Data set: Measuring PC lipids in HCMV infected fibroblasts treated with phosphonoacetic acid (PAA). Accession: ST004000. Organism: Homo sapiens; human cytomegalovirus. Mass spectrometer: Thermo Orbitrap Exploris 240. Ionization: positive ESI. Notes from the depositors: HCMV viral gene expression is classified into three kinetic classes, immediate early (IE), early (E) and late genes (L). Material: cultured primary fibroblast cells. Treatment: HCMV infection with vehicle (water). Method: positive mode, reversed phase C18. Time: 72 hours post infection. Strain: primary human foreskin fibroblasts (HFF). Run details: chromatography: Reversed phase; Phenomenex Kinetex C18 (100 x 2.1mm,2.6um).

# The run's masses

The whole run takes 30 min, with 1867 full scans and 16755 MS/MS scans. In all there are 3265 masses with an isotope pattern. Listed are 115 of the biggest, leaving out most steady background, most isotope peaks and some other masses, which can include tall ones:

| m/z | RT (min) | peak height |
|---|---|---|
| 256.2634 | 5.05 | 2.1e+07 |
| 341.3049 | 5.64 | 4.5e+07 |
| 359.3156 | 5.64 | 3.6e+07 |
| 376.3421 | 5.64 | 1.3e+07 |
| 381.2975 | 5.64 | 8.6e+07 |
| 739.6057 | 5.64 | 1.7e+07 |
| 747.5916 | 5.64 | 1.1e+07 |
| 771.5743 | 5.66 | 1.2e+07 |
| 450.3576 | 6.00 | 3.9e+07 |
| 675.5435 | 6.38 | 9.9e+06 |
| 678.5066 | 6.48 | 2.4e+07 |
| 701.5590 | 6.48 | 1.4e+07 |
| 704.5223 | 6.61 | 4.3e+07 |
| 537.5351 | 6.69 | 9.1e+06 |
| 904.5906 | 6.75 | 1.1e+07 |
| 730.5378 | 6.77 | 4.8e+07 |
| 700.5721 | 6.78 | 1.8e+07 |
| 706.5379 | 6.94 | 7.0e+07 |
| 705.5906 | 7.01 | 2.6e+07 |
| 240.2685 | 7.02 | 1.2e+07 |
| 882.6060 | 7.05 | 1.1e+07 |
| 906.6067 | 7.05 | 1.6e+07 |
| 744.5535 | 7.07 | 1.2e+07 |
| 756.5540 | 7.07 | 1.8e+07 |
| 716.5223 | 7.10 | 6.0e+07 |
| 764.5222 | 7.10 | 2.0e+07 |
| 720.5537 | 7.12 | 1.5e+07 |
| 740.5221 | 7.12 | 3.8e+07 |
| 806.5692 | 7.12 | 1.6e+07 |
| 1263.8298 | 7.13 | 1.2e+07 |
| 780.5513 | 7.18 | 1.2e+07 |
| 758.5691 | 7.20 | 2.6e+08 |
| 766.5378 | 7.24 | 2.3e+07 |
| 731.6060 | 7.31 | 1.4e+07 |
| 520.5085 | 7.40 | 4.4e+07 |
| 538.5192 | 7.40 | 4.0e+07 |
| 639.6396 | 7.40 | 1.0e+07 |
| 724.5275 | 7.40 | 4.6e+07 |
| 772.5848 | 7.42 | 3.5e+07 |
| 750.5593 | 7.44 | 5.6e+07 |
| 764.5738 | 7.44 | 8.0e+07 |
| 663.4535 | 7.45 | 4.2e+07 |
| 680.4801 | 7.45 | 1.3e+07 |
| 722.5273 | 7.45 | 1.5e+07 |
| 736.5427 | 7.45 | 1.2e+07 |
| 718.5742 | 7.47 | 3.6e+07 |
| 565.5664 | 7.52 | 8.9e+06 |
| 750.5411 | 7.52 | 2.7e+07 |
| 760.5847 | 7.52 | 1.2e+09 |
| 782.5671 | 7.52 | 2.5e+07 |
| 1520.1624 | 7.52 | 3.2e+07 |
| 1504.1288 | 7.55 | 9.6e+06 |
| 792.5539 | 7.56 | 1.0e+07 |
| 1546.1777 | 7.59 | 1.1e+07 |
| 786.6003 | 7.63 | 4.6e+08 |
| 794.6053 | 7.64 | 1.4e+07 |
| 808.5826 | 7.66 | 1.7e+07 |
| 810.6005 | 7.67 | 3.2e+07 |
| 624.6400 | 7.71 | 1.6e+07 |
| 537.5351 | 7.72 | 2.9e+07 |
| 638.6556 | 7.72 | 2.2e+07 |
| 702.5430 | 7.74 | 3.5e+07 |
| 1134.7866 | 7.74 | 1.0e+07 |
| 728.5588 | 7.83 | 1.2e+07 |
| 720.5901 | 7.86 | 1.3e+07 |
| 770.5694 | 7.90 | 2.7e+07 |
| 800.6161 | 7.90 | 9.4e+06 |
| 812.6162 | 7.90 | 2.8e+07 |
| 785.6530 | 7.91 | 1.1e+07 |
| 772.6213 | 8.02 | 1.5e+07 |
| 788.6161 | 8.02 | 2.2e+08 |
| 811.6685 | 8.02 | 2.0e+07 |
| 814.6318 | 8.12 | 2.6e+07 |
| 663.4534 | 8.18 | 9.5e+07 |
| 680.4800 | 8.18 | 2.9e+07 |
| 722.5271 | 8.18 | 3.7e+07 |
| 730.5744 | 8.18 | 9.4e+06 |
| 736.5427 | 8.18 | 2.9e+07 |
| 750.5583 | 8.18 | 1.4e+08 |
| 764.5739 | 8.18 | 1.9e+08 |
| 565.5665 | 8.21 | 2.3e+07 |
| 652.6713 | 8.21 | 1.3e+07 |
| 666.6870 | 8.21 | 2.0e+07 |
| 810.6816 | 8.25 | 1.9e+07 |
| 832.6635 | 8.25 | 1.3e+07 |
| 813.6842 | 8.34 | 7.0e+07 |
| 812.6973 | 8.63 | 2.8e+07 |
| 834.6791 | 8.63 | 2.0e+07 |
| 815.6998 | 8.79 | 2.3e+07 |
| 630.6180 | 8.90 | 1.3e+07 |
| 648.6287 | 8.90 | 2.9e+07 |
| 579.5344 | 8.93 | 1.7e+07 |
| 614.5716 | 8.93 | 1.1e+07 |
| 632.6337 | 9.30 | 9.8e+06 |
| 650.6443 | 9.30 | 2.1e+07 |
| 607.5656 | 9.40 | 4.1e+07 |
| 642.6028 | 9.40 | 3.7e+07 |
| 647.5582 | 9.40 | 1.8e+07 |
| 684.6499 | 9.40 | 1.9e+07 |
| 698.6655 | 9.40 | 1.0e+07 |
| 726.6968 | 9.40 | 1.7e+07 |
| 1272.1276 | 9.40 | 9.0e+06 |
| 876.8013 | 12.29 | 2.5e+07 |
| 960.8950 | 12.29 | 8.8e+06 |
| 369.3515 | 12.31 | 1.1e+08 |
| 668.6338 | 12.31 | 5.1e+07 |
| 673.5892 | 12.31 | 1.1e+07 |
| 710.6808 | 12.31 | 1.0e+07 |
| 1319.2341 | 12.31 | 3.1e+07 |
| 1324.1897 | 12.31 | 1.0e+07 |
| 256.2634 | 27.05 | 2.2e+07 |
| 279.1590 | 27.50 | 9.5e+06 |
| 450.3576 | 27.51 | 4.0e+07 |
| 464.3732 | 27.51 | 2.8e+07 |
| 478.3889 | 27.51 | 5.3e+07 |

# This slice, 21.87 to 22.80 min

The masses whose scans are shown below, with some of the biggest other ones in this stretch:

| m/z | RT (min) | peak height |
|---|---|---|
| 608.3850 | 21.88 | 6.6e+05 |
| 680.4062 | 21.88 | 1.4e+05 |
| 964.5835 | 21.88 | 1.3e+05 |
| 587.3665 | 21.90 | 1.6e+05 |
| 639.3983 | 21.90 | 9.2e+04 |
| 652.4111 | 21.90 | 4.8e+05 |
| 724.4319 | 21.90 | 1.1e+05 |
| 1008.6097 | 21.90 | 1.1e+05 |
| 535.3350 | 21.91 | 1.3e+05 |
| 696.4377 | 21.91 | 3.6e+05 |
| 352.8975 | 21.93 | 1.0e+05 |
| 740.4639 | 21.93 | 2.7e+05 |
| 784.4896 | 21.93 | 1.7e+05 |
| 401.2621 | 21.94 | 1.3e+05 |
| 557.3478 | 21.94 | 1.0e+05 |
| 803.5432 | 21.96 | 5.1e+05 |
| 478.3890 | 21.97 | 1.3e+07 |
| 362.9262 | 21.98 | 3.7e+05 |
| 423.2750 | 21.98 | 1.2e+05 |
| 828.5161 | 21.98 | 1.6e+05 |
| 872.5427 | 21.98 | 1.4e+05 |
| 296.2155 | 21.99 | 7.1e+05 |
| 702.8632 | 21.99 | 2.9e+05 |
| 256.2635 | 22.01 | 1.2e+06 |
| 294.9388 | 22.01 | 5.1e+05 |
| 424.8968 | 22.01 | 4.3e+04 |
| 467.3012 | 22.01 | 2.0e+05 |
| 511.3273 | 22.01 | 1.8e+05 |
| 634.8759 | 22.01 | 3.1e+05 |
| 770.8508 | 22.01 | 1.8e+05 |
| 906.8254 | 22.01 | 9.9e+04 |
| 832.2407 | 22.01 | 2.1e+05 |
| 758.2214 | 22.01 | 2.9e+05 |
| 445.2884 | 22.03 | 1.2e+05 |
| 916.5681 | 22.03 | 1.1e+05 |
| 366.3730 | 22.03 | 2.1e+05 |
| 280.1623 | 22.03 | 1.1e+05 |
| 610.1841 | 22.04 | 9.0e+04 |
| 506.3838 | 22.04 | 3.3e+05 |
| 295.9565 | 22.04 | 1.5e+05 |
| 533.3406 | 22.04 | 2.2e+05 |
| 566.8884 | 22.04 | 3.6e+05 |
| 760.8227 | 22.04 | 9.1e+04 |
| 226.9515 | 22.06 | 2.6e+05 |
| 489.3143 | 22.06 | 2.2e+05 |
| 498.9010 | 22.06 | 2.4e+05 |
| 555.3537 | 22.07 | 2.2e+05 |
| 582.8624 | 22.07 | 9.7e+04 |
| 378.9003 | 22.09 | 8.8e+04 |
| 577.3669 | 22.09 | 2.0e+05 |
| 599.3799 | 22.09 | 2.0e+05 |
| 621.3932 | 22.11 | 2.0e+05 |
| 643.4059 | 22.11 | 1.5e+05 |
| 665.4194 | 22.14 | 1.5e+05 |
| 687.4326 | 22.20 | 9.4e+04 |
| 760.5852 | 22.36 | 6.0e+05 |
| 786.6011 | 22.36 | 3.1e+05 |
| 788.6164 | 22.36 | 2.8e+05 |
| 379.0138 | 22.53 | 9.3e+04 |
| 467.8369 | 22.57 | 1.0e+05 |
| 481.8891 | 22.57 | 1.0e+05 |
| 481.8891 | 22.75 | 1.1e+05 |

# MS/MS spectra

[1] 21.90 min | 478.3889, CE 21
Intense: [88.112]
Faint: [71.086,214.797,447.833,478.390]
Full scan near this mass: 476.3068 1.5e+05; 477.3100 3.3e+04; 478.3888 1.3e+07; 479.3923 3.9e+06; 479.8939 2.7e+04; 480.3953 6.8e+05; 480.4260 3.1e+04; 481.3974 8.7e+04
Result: Ion formula C29H52NO4+; adduct and structure open. (p = 0.91). Likely class: Steroids and steroid derivatives.
Fragment ions:
  71.086 = C5H11+
  88.112 = C5H14N+
  478.390 = C29H52NO4+ (precursor)

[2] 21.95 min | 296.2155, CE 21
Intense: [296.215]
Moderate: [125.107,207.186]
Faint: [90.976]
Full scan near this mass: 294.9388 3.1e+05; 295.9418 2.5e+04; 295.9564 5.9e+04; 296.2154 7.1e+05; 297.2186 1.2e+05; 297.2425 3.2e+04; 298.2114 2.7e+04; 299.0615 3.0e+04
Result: Formula C16H29N3S ([M+H]+), rings plus double bonds: 4. No structure assigned.
Fragment ions:
  125.107 = C7H13N2+
  207.186 = C13H23N2+ (C3H7NS lost)
  296.215 = C16H30N3S+ (precursor)

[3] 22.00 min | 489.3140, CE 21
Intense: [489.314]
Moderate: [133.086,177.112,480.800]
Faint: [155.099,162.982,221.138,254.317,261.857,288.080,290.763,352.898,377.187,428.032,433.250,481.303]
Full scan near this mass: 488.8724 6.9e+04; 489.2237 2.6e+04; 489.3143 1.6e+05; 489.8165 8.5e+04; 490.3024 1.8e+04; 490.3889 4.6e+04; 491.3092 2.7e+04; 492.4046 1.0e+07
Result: Mass differences fit C4H8 to 433.250. Formula: undetermined. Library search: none. The spectrum may be mixed.

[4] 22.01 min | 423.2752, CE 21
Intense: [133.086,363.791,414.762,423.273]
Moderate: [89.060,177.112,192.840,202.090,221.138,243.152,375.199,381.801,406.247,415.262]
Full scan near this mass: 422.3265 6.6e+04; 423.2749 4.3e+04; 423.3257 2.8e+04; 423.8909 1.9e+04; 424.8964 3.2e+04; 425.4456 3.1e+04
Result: Mass differences fit NH3 to 406.247. Formula: undetermined. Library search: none. The spectrum may be mixed.

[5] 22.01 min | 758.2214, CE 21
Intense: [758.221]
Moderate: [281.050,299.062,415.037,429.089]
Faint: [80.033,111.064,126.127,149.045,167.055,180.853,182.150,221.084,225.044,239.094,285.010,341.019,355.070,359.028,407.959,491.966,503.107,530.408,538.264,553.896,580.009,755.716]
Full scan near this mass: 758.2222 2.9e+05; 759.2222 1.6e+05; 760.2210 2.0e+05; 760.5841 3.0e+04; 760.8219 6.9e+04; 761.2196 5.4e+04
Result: Formula: undetermined. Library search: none.

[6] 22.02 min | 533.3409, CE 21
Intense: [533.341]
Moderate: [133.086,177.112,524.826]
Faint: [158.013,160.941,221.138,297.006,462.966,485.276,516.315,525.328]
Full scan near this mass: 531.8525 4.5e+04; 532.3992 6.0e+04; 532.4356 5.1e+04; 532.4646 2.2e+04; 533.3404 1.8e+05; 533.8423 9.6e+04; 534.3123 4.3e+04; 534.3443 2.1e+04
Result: Mass differences fit NH3 to 516.315. Formula: undetermined. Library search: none.

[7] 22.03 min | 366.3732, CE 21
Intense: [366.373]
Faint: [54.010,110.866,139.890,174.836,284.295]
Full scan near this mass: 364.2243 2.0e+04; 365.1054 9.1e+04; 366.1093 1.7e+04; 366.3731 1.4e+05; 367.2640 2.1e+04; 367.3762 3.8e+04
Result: Tentative composition C24H48NO+. This scan alone may not settle the call. (p = 0.87).
Fragment ions:
  284.295 = C18H38NO+ (C6H10 lost)
  366.373 = C24H48NO+ (precursor)

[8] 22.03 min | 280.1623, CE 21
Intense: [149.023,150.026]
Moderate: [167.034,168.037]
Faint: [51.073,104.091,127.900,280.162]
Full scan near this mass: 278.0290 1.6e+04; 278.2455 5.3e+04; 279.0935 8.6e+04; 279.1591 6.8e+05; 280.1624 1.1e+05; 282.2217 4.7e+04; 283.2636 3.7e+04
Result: Ion formula C16H23O4+; adduct and structure open. What was isolated is the M+1 isotope of that ion.

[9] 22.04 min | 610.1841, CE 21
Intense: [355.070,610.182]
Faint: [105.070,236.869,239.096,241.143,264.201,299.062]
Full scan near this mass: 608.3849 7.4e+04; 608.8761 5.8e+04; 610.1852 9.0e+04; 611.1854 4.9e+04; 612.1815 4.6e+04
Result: Reads as siloxane background ion. This scan alone may not settle the call. (p = 0.93)

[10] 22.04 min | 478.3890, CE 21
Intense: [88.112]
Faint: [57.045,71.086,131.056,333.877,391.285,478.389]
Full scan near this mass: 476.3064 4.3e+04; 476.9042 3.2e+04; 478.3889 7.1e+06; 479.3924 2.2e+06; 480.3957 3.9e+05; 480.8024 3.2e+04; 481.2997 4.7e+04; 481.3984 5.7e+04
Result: Tentative composition C29H52NO4+. (p = 0.78).
Fragment ions:
  71.086 = C5H11+
  88.112 = C5H14N+
  391.285 = C24H39O4+ (C5H13N lost)
  478.389 = C29H52NO4+ (precursor)

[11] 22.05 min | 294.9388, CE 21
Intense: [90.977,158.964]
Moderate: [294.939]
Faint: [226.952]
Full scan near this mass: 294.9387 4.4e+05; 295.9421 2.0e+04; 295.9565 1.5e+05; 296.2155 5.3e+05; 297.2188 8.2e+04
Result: Reads as salt cluster ion. (p = 0.80)

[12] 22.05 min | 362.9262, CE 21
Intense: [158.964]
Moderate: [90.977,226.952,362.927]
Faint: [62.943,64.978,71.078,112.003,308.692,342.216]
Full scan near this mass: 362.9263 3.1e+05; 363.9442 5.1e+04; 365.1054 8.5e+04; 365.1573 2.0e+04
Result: Reads as salt cluster ion. (p = 0.94)

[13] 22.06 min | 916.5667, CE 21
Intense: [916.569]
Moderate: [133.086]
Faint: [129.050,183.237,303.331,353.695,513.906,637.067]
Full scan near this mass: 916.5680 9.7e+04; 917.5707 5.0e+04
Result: Tentative composition C40H86NO21+. This scan alone may not settle the call.

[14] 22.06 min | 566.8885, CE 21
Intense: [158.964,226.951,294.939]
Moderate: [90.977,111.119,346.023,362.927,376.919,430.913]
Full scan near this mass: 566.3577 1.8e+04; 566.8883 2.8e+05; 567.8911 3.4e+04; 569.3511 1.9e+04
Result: Reads as salt cluster ion. (p = 0.80)

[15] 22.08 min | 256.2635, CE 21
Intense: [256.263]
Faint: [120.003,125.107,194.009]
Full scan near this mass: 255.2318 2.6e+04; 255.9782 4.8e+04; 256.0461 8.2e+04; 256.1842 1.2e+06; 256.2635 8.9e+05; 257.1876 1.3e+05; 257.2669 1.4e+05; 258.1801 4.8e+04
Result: Ion formula C16H34NO+; adduct and structure open. May be an in-source fragment. The spectrum may be mixed.

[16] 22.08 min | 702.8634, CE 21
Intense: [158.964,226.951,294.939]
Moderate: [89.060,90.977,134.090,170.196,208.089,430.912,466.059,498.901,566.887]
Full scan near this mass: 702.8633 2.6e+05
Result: Reads as salt cluster ion. (p = 0.64)

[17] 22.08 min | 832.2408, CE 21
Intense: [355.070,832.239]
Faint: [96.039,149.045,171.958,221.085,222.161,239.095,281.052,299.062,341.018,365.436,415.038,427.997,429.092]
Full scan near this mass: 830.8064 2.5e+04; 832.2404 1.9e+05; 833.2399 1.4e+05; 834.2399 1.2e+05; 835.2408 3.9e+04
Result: Reads as siloxane background ion. (p = 0.95)

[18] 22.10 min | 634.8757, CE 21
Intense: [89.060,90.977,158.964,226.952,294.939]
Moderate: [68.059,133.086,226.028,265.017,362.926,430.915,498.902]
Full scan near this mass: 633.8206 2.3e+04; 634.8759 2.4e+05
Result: Reads as salt cluster ion. (p = 0.80)

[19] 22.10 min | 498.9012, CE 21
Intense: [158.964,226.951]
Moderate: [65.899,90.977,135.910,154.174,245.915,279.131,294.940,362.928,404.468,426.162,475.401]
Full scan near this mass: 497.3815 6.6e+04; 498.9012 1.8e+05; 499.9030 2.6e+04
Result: Reads as salt cluster ion. (p = 0.65)

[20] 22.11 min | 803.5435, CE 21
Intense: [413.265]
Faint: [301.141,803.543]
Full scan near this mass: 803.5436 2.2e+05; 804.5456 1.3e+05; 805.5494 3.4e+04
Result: Tentative composition C48H76NaO8+. (p = 0.75). Likely class: Steroids and steroid derivatives.
Fragment ions:
  301.141 = C16H22NaO4+
  413.265 = C24H38NaO4+
  803.543 = C48H76NaO8+ (precursor)

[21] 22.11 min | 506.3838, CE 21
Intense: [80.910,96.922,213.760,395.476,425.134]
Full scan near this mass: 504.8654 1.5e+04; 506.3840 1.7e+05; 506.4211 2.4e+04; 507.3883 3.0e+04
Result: Tentative composition C30H52NO5+. This scan alone may not settle the call. Much of the strong signal is not assigned to this ion.

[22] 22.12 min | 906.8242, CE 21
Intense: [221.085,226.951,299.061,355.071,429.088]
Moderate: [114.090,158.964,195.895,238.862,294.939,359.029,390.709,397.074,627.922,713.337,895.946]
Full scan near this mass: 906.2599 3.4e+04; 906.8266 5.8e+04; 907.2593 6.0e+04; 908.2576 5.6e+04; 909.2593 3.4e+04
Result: Reads as salt cluster ion. This scan alone may not settle the call. (p = 0.88) The spectrum may be mixed.

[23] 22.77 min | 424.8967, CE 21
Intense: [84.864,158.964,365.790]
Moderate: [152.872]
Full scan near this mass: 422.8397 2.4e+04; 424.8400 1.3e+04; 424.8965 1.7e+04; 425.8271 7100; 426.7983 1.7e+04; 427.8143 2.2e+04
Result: Reads as inorganic or metal-containing ion. (p = 0.65)

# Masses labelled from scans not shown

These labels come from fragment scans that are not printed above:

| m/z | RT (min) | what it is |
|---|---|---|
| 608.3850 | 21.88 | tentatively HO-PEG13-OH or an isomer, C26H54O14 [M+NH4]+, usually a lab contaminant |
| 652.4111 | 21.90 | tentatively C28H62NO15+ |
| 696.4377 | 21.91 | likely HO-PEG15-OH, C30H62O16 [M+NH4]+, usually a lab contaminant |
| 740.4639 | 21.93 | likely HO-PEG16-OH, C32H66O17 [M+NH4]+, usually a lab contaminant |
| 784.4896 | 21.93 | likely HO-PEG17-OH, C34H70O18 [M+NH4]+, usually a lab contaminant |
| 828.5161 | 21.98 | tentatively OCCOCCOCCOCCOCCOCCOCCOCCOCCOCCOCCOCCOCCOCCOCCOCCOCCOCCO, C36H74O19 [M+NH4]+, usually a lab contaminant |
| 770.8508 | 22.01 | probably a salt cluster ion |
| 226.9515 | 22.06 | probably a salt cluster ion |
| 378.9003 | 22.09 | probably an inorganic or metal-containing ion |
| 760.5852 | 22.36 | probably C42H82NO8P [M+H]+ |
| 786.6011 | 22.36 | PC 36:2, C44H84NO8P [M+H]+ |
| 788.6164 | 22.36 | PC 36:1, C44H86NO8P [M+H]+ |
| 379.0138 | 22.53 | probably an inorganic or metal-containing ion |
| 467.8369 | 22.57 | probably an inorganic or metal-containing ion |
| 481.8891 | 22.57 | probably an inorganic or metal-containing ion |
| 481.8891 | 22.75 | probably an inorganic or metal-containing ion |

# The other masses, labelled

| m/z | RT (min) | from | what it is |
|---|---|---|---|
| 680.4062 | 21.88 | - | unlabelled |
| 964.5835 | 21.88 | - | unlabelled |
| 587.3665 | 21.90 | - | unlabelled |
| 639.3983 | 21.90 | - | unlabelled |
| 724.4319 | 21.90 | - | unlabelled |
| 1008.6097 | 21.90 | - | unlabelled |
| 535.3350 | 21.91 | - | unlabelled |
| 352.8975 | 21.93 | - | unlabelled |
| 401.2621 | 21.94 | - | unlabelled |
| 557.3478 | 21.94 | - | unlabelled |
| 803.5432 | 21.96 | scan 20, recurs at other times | tentatively C48H76NaO8+ (perhaps background, or a peak's tail) |
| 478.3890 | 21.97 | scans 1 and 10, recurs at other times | C29H52NO4+ (perhaps background, or a peak's tail) |
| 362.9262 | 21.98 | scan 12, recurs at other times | probably a salt cluster ion (perhaps background, or a peak's tail) |
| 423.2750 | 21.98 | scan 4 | unlabelled |
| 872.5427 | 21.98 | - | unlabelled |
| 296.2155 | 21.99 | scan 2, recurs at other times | probably C16H29N3S [M+H]+ (perhaps background, or a peak's tail) |
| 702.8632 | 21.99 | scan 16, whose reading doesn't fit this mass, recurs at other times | unlabelled (perhaps background, or a peak's tail) |
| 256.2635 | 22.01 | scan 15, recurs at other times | probably C16H34NO+ (the spectrum may be mixed) (perhaps background, or a peak's tail) |
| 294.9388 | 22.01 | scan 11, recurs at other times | probably a salt cluster ion (perhaps background, or a peak's tail) |
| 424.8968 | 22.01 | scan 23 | probably an inorganic or metal-containing ion |
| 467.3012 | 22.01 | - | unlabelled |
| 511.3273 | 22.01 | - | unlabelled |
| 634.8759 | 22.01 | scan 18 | probably a salt cluster ion |
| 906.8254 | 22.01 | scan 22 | probably a salt cluster ion |
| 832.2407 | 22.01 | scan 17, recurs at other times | probably a siloxane background ion (perhaps background, or a peak's tail) |
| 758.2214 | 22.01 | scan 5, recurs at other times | unlabelled (perhaps background, or a peak's tail) |
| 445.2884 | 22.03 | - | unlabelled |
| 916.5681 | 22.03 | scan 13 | tentatively C40H86NO21+ |
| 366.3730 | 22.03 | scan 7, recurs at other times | tentatively C24H48NO+ (perhaps background, or a peak's tail) |
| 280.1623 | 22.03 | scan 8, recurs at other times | perhaps an isotope peak of C16H23O4+ (perhaps background, or a peak's tail) |
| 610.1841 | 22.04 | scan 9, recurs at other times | probably a siloxane background ion (perhaps background, or a peak's tail) |
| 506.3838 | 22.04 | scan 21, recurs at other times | tentatively C30H52NO5+ (the spectrum may be mixed) (perhaps background, or a peak's tail) |
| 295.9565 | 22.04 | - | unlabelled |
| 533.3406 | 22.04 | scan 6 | unlabelled |
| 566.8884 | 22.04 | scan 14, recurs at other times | probably a salt cluster ion (perhaps background, or a peak's tail) |
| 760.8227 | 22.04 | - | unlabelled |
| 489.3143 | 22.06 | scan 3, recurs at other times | unlabelled (perhaps background, or a peak's tail) |
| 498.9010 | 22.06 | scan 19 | probably a salt cluster ion |
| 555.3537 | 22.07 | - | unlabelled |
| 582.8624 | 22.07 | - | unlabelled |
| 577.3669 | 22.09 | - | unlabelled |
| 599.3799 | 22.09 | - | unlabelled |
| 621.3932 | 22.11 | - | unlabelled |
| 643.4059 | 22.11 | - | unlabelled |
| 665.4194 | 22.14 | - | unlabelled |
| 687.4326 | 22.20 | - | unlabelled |